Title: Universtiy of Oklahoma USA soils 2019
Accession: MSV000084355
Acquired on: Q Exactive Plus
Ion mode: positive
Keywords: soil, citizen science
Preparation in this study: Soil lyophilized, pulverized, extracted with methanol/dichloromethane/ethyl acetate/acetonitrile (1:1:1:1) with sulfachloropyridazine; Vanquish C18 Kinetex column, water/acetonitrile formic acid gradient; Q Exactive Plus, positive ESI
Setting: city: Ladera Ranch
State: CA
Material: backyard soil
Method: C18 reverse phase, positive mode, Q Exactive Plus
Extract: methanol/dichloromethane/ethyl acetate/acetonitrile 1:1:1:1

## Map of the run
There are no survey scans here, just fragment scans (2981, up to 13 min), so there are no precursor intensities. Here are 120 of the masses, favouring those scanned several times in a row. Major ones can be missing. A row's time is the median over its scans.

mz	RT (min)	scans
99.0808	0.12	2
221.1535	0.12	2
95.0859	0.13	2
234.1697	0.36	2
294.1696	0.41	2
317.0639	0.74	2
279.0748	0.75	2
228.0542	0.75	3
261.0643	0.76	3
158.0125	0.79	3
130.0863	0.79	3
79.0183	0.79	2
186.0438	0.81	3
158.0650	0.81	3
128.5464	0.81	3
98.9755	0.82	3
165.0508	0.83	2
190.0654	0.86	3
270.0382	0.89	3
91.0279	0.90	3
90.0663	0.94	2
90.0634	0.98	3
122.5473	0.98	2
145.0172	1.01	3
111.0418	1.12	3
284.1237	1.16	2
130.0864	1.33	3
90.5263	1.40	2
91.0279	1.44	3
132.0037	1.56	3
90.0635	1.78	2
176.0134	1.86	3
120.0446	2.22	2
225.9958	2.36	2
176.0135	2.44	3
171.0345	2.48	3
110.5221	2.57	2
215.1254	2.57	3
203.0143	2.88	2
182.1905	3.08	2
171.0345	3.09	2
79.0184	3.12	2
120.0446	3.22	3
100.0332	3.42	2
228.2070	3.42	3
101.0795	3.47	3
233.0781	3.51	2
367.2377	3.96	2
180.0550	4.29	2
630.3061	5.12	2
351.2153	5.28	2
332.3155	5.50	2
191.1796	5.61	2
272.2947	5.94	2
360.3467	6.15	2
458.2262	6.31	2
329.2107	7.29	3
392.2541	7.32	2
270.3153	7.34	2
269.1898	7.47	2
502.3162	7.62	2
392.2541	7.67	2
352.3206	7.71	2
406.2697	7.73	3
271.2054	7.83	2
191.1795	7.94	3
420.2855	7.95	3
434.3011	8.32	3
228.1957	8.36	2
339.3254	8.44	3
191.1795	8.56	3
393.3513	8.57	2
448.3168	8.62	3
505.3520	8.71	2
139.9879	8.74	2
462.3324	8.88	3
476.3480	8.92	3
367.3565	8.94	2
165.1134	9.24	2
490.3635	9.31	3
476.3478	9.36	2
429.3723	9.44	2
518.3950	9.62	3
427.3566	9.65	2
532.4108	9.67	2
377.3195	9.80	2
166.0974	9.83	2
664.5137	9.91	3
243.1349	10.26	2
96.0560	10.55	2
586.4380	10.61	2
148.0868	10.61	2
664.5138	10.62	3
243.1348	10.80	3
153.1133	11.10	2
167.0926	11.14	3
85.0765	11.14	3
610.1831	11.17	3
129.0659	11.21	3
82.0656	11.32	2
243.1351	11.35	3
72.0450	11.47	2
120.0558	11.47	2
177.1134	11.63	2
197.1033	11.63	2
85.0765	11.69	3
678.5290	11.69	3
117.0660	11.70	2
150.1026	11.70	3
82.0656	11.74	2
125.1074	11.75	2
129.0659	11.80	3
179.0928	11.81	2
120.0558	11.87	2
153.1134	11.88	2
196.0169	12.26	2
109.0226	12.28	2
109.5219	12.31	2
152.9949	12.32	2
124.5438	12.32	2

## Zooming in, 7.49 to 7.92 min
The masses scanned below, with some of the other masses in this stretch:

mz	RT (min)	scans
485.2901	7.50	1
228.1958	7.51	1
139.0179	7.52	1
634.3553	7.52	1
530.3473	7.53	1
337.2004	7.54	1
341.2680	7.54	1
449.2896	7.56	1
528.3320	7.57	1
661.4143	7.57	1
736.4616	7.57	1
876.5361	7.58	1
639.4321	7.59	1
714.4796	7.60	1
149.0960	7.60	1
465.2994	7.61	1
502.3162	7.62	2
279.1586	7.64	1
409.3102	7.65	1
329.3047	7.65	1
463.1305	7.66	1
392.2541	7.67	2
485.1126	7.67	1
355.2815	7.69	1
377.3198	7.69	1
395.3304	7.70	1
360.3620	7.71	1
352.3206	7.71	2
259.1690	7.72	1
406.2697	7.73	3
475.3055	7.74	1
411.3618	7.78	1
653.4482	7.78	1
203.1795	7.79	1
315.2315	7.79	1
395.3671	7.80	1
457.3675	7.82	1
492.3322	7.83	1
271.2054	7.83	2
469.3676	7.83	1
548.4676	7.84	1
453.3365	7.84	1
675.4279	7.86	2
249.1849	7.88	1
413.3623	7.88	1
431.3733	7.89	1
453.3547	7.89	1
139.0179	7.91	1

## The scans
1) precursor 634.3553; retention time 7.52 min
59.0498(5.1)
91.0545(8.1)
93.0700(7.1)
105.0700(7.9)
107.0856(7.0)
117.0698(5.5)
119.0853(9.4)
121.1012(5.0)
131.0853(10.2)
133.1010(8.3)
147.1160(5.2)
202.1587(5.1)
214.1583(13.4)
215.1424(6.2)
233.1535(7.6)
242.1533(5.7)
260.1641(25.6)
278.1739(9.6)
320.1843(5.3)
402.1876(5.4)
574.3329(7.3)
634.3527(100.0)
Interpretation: Ion formula probably C30H48N7O8+. This spectrum alone may not be enough to confirm it.
Peak assignments:
634.3527 = precursor
574.3329 = C28H44N7O6+ loss of C2H4O2
278.1739 = C14H22N4O2+•
260.1641 = C16H22NO2+
242.1533 = C16H20NO+
233.1535 = C15H21O2+
215.1424 = C15H19O+
214.1583 = C15H20N+
202.1587 = C14H20N+
147.1160 = C11H15+
133.1010 = C10H13+
131.0853 = C10H11+
121.1012 = C9H13+
119.0853 = C9H11+
117.0698 = C9H9+
107.0856 = C8H11+
105.0700 = C8H9+
93.0700 = C7H9+
91.0545 = C7H7+
59.0498 = C3H7O+

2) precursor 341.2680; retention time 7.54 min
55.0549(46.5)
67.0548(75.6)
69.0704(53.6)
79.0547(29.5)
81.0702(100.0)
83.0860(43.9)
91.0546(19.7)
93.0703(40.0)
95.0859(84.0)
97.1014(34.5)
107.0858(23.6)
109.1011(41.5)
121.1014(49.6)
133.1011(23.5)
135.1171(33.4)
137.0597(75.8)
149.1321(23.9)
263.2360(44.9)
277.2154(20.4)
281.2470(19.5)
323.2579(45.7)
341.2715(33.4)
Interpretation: Level 3: related to the [M+CH3OH+H]+ ion of Nephromopsic acid, CCCCCCCCCCCCCC1OC(=O)C(C)C1C(=O)O, with -H2O (-18.0106 Da). (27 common, 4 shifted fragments) That gives C20H37O4+. The formula is firmer than the structure.
Peak assignments:
341.2715 = precursor
323.2579 = C20H35O3+ loss of H2O
281.2470 = C18H33O2+ loss of C2H4O2
149.1321 = C11H17+
137.0597 = C8H9O2+
135.1171 = C10H15+
133.1011 = C10H13+
121.1014 = C9H13+
109.1011 = C8H13+
107.0858 = C8H11+
97.1014 = C7H13+
95.0859 = C7H11+
93.0703 = C7H9+
91.0546 = C7H7+
83.0860 = C6H11+
81.0702 = C6H9+
79.0547 = C6H7+
69.0704 = C5H9+
67.0548 = C5H7+
55.0549 = C4H7+

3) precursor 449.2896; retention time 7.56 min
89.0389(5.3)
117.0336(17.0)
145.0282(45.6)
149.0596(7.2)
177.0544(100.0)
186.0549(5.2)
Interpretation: C26H41O6+; most likely C26H40O6 as [M+H]+. No structure assigned.
Candidates for C26H40O6 [M+H]+, with the chance of each:
16-feruloyloxypalmitic acid, COc1cc(C=CC(=O)OCCCCCCCCCCCCCCCC(=O)O)ccc1O: 48%
COC(=O)CCCCCCCCCCCCCCOC(=O)C=Cc1ccc(O)c(OC)c1 (in silico): 3%
not listed: 49%
Peak assignments:
177.0544 = C10H9O3+
149.0596 = C9H9O2+
145.0282 = C9H5O2+
117.0336 = C8H5O+
89.0389 = C7H5+

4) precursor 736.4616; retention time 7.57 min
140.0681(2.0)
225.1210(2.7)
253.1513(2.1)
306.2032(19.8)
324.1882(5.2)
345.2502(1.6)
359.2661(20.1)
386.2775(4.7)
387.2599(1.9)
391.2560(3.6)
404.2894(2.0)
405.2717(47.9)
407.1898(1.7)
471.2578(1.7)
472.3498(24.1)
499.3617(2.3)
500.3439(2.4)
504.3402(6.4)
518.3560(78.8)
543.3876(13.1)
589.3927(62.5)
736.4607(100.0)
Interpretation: C39H63N5NaO7+; most likely C39H63N5O7 as [M+Na]+. No structure assigned.
Candidates for C39H63N5O7 [M+Na]+, with the chance of each:
Scopularide C, CCCCCCC(C)CC(C)C1CC(=O)NCC(=O)NC(C(C)C)C(=O)NC(CC(C)C)C(=O)NC(C)C(=O)NC(Cc2ccccc2)C(=O)O1: 45%
CCCCCCCCCC(C)C1CC(=O)NCC(=O)NC(C(C)C)C(=O)NC(CC(C)C)C(=O)NC(C)C(=O)NC(Cc2ccccc2)C(=O)O1 (in silico): 3%
not listed: 52%
Peak assignments:
736.4607 = precursor
589.3927 = C30H54N4NaO6+
543.3876 = C29H52N4NaO4+
324.1882 = C11H26N5O6+

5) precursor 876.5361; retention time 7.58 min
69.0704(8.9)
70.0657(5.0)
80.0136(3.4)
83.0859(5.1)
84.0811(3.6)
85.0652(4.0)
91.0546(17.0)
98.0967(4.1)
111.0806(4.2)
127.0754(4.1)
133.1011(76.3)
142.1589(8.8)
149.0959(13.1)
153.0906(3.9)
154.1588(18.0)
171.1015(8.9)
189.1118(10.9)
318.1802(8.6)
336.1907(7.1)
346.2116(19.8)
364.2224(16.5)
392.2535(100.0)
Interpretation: By mass alone: 171.1015 C9H15O3+, 154.1588 C10H20N+, 149.0959 C10H13O+, 142.1589 C9H20N+, 133.1011 C10H13+, 91.0546 C7H7+, 83.0859 C6H11+, 69.0704 C5H9+.

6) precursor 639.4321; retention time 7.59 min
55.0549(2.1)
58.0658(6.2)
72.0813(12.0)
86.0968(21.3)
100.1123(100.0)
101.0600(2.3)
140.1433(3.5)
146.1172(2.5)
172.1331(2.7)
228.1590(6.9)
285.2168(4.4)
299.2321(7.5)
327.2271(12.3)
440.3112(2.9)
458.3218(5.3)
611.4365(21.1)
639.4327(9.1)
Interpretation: C33H59N4O8+; most likely C33H58N4O8 as [M+H]+. No structure assigned. Likely class: Peptidomimetics.
Peak assignments:
639.4327 = precursor
611.4365 = C32H59N4O7+ loss of CO
458.3218 = C23H44N3O6+
327.2271 = C17H31N2O4+
299.2321 = C16H31N2O3+
285.2168 = C15H29N2O3+
228.1590 = C12H22NO3+
100.1123 = C6H14N+
86.0968 = C5H12N+
72.0813 = C4H10N+
58.0658 = C3H8N+

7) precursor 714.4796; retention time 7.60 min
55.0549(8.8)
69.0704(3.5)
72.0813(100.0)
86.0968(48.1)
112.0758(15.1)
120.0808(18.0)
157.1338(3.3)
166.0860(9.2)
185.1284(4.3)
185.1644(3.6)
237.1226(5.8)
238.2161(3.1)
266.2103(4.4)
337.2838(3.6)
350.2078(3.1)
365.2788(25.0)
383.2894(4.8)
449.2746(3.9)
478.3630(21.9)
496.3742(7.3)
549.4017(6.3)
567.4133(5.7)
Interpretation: Appears at about the same time as scan 4, and the two masses fit one molecule, C39H63N5O7, as [M+Na]+ there and [M+H]+ here. The ion is then C39H64N5O7+.
Peak assignments:
567.4133 = C30H55N4O6+
549.4017 = C30H53N4O5+
496.3742 = C27H50N3O5+
478.3630 = C27H48N3O4+
185.1284 = C9H17N2O2+
166.0860 = C9H12NO2+
120.0808 = C8H10N+
112.0758 = C6H10NO+
86.0968 = C5H12N+
72.0813 = C4H10N+
55.0549 = C4H7+

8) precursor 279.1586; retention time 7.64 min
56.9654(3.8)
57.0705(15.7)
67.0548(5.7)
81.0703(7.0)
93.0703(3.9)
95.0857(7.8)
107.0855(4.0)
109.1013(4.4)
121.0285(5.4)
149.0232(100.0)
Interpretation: Tentative: Dibutyl phthalate (C16H22O4, [M+H]+), CCCCOC(=O)c1ccccc1C(=O)OCCCC, or a close isomer. Alternative with the same formula: O=C1CCC2(CC1)OOC1(O2)C2CC3CC(C2)CC1C3.
Peak assignments:
149.0232 = C8H5O3+
121.0285 = C7H5O2+
109.1013 = C8H13+
95.0857 = C7H11+
81.0703 = C6H9+
67.0548 = C5H7+
57.0705 = C4H9+

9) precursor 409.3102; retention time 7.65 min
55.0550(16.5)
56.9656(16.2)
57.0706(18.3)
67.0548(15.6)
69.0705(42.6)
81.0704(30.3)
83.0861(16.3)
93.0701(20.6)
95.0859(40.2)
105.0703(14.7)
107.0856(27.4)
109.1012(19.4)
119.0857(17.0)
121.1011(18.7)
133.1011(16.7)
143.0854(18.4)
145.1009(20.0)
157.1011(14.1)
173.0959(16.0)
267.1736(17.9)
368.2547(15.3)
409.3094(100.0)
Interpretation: Composition C28H41O2+; not identified further.
Peak assignments:
409.3094 = precursor
267.1736 = C19H23O+
173.0959 = C12H13O+
157.1011 = C12H13+
145.1009 = C11H13+
143.0854 = C11H11+
133.1011 = C10H13+
121.1011 = C9H13+
119.0857 = C9H11+
109.1012 = C8H13+
107.0856 = C8H11+
105.0703 = C8H9+
95.0859 = C7H11+
93.0701 = C7H9+
83.0861 = C6H11+
81.0704 = C6H9+
69.0705 = C5H9+
67.0548 = C5H7+
57.0706 = C4H9+
55.0550 = C4H7+

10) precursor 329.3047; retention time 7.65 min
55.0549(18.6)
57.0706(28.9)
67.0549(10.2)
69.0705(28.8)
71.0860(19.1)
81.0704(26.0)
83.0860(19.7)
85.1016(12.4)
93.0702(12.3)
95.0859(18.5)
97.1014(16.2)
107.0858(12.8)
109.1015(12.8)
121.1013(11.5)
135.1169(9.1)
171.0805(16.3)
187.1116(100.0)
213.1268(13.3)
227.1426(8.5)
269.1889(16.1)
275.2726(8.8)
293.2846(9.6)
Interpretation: C20H41O3+; most likely C20H40O3 as [M+H]+. No structure assigned. Likely class: Fatty Acyls. A better scan would help confirm this.
Candidates for C20H40O3 [M+H]+, with the chance of each:
ethyl 9-hydroxyoctadecanoate, CCCCCCCCCC(O)CCCCCCCC(=O)OCC: 6%
ethyl 10-hydroxyoctadecanoate, CCCCCCCCC(O)CCCCCCCCC(=O)OCC: 6%
ethyl 12-hydroxyoctadecanoate, CCCCCCC(O)CCCCCCCCCCC(=O)OCC: 4%
3-hydroxyeicosanoate, CCCCCCCCCCCCCCCCCC(O)CC(=O)O: 3%
not listed: 81%
Peak assignments:
293.2846 = C20H37O+ loss of 2 H2O
275.2726 = C20H35+ loss of 3 H2O
135.1169 = C10H15+
121.1013 = C9H13+
109.1015 = C8H13+
107.0858 = C8H11+
97.1014 = C7H13+
95.0859 = C7H11+
93.0702 = C7H9+
85.1016 = C6H13+
83.0860 = C6H11+
81.0704 = C6H9+
71.0860 = C5H11+
69.0705 = C5H9+
67.0549 = C5H7+
57.0706 = C4H9+
55.0549 = C4H7+

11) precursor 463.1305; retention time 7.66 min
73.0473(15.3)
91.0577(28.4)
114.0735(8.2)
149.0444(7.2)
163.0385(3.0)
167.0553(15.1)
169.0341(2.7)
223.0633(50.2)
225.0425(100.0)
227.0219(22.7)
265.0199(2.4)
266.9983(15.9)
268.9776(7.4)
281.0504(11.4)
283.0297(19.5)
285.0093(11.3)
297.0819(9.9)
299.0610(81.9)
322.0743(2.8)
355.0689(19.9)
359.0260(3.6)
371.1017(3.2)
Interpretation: C23H25F3N2O5S, [M+H-2H2O]+, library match (level 2). SMILES CC1CN(c2ccc(OC(F)(F)F)cc2)CC(C)N1S(=O)(=O)c1cccc2c1CC(C(=O)O)C2.
Peak assignments:
355.0689 = C19H10F3N2O2+
299.0610 = C16H13NO3S+•
297.0819 = C20H10FN2+
283.0297 = C15H9NO3S+•
281.0504 = C16H11NO2S+•
91.0577 = C4H11S+

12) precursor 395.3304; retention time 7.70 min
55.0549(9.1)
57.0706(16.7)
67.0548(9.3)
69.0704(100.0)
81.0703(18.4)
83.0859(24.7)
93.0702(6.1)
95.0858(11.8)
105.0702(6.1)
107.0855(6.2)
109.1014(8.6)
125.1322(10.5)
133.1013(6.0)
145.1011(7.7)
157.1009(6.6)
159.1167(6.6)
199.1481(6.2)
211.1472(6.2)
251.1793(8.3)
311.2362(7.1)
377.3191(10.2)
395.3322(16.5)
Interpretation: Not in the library, but it fragments like ergocalciferol (C=C1CCC(O)CC1=CC=C1CCCC2(C)C1CCC2C(C)C=CC(C)C(C)C) offset by -2.0157 = -H2. (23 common, 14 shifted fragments) That gives C28H42O ([M+H]+). Reads as two fewer hydrogens (one more ring or double bond). Treat the relationship as a lead only.
Peak assignments:
395.3322 = precursor
377.3191 = C28H41+ loss of H2O
251.1793 = C19H23+
199.1481 = C15H19+
159.1167 = C12H15+
157.1009 = C12H13+
145.1011 = C11H13+
133.1013 = C10H13+
125.1322 = C9H17+
109.1014 = C8H13+
107.0855 = C8H11+
105.0702 = C8H9+
95.0858 = C7H11+
93.0702 = C7H9+
83.0859 = C6H11+
81.0703 = C6H9+
69.0704 = C5H9+
67.0548 = C5H7+
57.0706 = C4H9+
55.0549 = C4H7+

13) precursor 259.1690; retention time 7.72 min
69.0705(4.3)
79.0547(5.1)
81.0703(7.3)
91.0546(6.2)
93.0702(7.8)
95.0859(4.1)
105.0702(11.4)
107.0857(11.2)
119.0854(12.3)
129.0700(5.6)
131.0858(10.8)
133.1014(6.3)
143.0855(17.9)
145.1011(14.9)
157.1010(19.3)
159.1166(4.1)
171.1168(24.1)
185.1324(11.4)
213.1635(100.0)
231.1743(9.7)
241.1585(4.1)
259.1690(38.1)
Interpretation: Composition C17H23O2+; not identified further.
Peak assignments:
259.1690 = precursor
241.1585 = C17H21O+ loss of H2O
231.1743 = C16H23O+ loss of CO
213.1635 = C16H21+ loss of CH2O2
185.1324 = C14H17+ loss of C3H6O2
171.1168 = C13H15+ loss of C4H8O2
159.1166 = C12H15+
157.1010 = C12H13+
145.1011 = C11H13+
143.0855 = C11H11+
133.1014 = C10H13+
131.0858 = C10H11+
129.0700 = C10H9+
119.0854 = C9H11+
107.0857 = C8H11+
105.0702 = C8H9+
95.0859 = C7H11+
93.0702 = C7H9+
91.0546 = C7H7+
81.0703 = C6H9+
79.0547 = C6H7+
69.0705 = C5H9+

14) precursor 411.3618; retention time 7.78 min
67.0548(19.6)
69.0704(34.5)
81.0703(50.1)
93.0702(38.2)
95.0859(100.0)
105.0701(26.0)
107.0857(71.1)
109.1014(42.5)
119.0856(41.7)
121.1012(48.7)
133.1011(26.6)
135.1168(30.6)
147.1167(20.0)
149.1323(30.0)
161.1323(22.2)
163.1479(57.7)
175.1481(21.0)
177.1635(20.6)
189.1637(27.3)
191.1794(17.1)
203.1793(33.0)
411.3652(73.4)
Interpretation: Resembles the [M+H-H2O]+ spectrum of Katonic acid methyl ester (COC(=O)C1(C)CCC2(C)CCC3(C)C(=CCC4C5(C)CCC(O)C(C)(C)C5CCC43C)C2C1, m/z 453.3727); the precursor differs by -C2H2O. 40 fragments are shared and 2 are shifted. That gives C29H47O+.
Peak assignments:
411.3652 = precursor
203.1793 = C15H23+
191.1794 = C14H23+
189.1637 = C14H21+
177.1635 = C13H21+
175.1481 = C13H19+
163.1479 = C12H19+
161.1323 = C12H17+
149.1323 = C11H17+
147.1167 = C11H15+
135.1168 = C10H15+
133.1011 = C10H13+
121.1012 = C9H13+
119.0856 = C9H11+
109.1014 = C8H13+
107.0857 = C8H11+
105.0701 = C8H9+
95.0859 = C7H11+
93.0702 = C7H9+
81.0703 = C6H9+
69.0704 = C5H9+
67.0548 = C5H7+

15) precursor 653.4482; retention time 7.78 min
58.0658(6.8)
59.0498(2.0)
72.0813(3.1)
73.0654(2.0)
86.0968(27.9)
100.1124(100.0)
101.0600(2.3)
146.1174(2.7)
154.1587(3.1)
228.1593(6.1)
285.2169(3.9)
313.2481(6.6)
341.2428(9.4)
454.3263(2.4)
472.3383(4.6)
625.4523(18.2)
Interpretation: Tentatively Sporidesmolide II, CCC(C)C1N=C(O)C(C(C)C)OC(=O)C(CC(C)C)N(C)C(=O)C(C(C)C)N=C(O)C(C(C)C)OC(=O)C(CC(C)C)N=C1O or a related isomer (C34H60N4O8, [M+H]+).
Peak assignments:
625.4523 = C33H61N4O7+ loss of CO
472.3383 = C24H46N3O6+
341.2428 = C18H33N2O4+
313.2481 = C17H33N2O3+
228.1593 = C12H22NO3+
100.1124 = C6H14N+
86.0968 = C5H12N+
58.0658 = C3H8N+

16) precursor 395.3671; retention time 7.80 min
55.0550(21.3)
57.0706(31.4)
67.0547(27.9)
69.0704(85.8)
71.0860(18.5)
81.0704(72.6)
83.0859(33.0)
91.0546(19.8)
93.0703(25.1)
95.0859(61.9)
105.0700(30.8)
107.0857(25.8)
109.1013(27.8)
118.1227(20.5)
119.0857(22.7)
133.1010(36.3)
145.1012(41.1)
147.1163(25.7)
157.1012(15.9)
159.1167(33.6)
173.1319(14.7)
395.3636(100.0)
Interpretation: By mass alone: 159.1167 C12H15+, 157.1012 C12H13+, 145.1012 C11H13+, 133.1010 C10H13+, 119.0857 C9H11+, 118.1227 C6H16NO+, 109.1013 C8H13+, 107.0857 C8H11+, 105.0700 C8H9+, 95.0859 C7H11+, 93.0703 C7H9+, 91.0546 C7H7+, 83.0859 C6H11+, 81.0704 C6H9+, 71.0860 C5H11+, 69.0704 C5H9+, 67.0547 C5H7+, 57.0706 C4H9+.

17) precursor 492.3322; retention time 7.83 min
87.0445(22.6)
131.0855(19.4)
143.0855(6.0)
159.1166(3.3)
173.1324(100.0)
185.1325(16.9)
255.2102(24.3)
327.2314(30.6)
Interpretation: C28H46NO6+; most likely C28H42O6 as [M+NH4]+. No structure assigned.
Candidates for C28H42O6 [M+NH4]+, with the chance of each:
CC(=O)OCCOCCOCCOC(=O)C1(C)CCCC2(C)c3ccc(C(C)C)cc3CCC12 (in silico): 21%
not listed: 79%
Peak assignments:
327.2314 = C22H31O2+
255.2102 = C19H27+
185.1325 = C14H17+
173.1324 = C13H17+
143.0855 = C11H11+
131.0855 = C10H11+
87.0445 = C4H7O2+

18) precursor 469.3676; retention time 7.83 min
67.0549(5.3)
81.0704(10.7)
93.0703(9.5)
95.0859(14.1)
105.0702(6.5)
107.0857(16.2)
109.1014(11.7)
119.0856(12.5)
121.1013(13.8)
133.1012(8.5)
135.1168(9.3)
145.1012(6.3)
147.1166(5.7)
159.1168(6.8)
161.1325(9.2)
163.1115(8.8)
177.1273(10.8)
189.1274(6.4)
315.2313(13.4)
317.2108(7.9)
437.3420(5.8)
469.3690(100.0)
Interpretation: C31H49O3+; most likely C31H48O3 as [M+H]+. No structure assigned.
Peak assignments:
469.3690 = precursor
437.3420 = C30H45O2+ loss of CH4O
317.2108 = C20H29O3+
315.2313 = C21H31O2+
189.1274 = C13H17O+
177.1273 = C12H17O+
163.1115 = C11H15O+
161.1325 = C12H17+
159.1168 = C12H15+
147.1166 = C11H15+
145.1012 = C11H13+
135.1168 = C10H15+
133.1012 = C10H13+
121.1013 = C9H13+
119.0856 = C9H11+
109.1014 = C8H13+
107.0857 = C8H11+
105.0702 = C8H9+
95.0859 = C7H11+
93.0703 = C7H9+
81.0704 = C6H9+
67.0549 = C5H7+

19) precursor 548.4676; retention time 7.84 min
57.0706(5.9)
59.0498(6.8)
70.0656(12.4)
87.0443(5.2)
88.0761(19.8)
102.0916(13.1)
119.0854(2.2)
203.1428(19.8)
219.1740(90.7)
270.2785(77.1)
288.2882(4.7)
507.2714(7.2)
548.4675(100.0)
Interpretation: Level 4: C34H62NO4+.
Peak assignments:
548.4675 = precursor
270.2785 = C17H36NO+
219.1740 = C15H23O+
203.1428 = C14H19O+
87.0443 = C4H7O2+
59.0498 = C3H7O+
57.0706 = C4H9+

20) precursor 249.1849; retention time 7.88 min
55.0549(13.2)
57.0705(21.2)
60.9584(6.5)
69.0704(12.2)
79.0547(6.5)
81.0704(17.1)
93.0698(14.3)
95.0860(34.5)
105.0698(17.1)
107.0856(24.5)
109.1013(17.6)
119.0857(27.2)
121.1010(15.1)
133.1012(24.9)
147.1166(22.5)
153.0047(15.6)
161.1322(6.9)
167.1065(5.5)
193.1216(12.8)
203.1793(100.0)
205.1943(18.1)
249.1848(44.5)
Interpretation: C16H25O2+; most likely C16H24O2 as [M+H]+. No structure assigned.
Peak assignments:
249.1848 = precursor
205.1943 = C15H25+ loss of CO2
203.1793 = C15H23+ loss of CH2O2
193.1216 = C12H17O2+ loss of C4H8
167.1065 = C10H15O2+ loss of C6H10
161.1322 = C12H17+ loss of C4H8O2
147.1166 = C11H15+
133.1012 = C10H13+
121.1010 = C9H13+
119.0857 = C9H11+
109.1013 = C8H13+
107.0856 = C8H11+
105.0698 = C8H9+
95.0860 = C7H11+
93.0698 = C7H9+
81.0704 = C6H9+
79.0547 = C6H7+
69.0704 = C5H9+
57.0705 = C4H9+
55.0549 = C4H7+

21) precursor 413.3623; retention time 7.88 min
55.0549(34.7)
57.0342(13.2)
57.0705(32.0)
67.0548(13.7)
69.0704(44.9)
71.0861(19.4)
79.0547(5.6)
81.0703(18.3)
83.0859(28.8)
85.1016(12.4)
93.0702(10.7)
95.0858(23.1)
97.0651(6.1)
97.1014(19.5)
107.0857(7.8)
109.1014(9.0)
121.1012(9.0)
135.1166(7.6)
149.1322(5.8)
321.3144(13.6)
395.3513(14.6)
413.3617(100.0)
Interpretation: Composition C25H49O4+; not identified further.
Peak assignments:
413.3617 = precursor
395.3513 = C25H47O3+ loss of H2O
321.3144 = C22H41O+ loss of C3H8O3
149.1322 = C11H17+
135.1166 = C10H15+
121.1012 = C9H13+
109.1014 = C8H13+
107.0857 = C8H11+
97.1014 = C7H13+
97.0651 = C6H9O+
95.0858 = C7H11+
93.0702 = C7H9+
85.1016 = C6H13+
83.0859 = C6H11+
81.0703 = C6H9+
79.0547 = C6H7+
71.0861 = C5H11+
69.0704 = C5H9+
67.0548 = C5H7+
57.0705 = C4H9+
57.0342 = C3H5O+
55.0549 = C4H7+

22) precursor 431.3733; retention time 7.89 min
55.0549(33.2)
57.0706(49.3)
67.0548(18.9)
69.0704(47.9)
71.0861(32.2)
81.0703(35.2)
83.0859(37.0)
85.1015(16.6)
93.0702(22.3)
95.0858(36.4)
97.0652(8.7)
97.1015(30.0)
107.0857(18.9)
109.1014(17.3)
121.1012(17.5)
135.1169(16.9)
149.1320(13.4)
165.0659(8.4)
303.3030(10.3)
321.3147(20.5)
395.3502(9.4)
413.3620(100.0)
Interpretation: A weak lead: MG 22:0;O, C25H50O5, [M+H]+.
Peak assignments:
413.3620 = C25H49O4+ loss of H2O
321.3147 = C22H41O+
149.1320 = C11H17+
135.1169 = C10H15+
121.1012 = C9H13+
109.1014 = C8H13+
107.0857 = C8H11+
97.1015 = C7H13+
97.0652 = C6H9O+
95.0858 = C7H11+
93.0702 = C7H9+
85.1015 = C6H13+
83.0859 = C6H11+
81.0703 = C6H9+
71.0861 = C5H11+
69.0704 = C5H9+
67.0548 = C5H7+
57.0706 = C4H9+
55.0549 = C4H7+

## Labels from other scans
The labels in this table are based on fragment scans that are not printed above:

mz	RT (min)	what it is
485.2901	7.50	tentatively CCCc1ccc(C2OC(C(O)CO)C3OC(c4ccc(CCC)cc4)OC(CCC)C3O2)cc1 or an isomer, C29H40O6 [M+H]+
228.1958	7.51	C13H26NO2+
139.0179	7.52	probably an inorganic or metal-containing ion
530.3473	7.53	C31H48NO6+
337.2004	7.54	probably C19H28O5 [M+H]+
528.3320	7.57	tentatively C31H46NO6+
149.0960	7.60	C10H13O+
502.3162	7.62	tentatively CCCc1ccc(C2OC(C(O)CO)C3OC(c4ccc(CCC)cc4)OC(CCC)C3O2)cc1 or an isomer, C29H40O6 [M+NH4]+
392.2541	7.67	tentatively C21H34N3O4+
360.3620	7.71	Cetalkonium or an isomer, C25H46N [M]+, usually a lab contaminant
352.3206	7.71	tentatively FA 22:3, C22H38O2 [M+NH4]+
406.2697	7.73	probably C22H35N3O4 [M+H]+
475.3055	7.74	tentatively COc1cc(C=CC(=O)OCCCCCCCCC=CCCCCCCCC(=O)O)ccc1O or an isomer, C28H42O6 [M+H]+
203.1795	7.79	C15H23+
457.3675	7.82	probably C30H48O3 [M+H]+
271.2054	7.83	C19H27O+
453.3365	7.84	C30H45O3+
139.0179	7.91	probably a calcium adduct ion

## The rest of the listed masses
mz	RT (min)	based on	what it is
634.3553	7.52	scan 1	tentatively C30H48N7O8+
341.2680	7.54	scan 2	C20H37O4+
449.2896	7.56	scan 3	probably C26H40O6 [M+H]+
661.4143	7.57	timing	probably [M+Na]+ of the molecule that gives 639.4321 (C33H58N4O8)
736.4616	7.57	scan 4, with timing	probably [M+Na]+ of the molecule that gives 714.4796 (C39H63N5O7)
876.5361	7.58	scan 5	unassigned
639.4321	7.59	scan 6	probably C33H58N4O8 [M+H]+
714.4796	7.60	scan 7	probably C39H63N5O7 [M+H]+
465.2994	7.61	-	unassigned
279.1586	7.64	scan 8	tentatively Dibutyl phthalate or an isomer, C16H22O4 [M+H]+, usually a lab contaminant
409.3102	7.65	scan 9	C28H41O2+
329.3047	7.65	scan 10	probably C20H40O3 [M+H]+
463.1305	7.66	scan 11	putatively CC1CN(c2ccc(OC(F)(F)F)cc2)CC(C)N1S(=O)(=O)c1cccc2c1CC(C(=O)O)C2, C23H25F3N2O5S [M+H-2H2O]+
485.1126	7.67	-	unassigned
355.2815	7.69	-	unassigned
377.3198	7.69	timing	probably [M+H-H2O]+ of the molecule that gives 395.3304 (C28H42O)
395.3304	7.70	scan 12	probably C28H42O [M+H]+
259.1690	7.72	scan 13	C17H23O2+
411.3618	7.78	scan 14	C29H47O+
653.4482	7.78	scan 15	tentatively Sporidesmolide II or an isomer, C34H60N4O8 [M+H]+
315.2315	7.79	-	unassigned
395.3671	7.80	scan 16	unassigned
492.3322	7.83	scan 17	probably C28H42O6 [M+NH4]+
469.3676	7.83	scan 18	probably C31H48O3 [M+H]+
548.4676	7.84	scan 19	C34H62NO4+
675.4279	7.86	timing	probably [M+Na]+ of the molecule that gives 653.4482 (tentatively Sporidesmolide II or an isomer)
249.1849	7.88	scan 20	probably C16H24O2 [M+H]+
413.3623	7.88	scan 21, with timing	probably [M+H-H2O]+ of the molecule that gives 431.3733 (tentatively MG 22:0;O)
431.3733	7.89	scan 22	tentatively MG 22:0;O, C25H50O5 [M+H]+
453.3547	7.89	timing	probably [M+Na]+ of the molecule that gives 431.3733 (tentatively MG 22:0;O)

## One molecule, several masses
- At 7.59 min, 2 masses probably come from one molecule, C33H58N4O8: 639.4321 [M+H]+ and 661.4143 [M+Na]+.
- At 7.60 min, 2 masses probably come from one molecule, C39H63N5O7: 714.4796 [M+H]+ and 736.4616 [M+Na]+.
- At 7.70 min, 2 masses probably come from one molecule, C28H42O: 395.3304 [M+H]+ and 377.3198 [M+H-H2O]+.
- At 7.78 min, 2 masses probably come from one molecule, tentatively Sporidesmolide II or an isomer (C34H60N4O8): 653.4482 [M+H]+ and 675.4279 [M+Na]+.
- At 7.89 min, 3 masses probably come from one molecule, tentatively MG 22:0;O (C25H50O5): 431.3733 [M+H]+, 453.3547 [M+Na]+ and 413.3623 [M+H-H2O]+.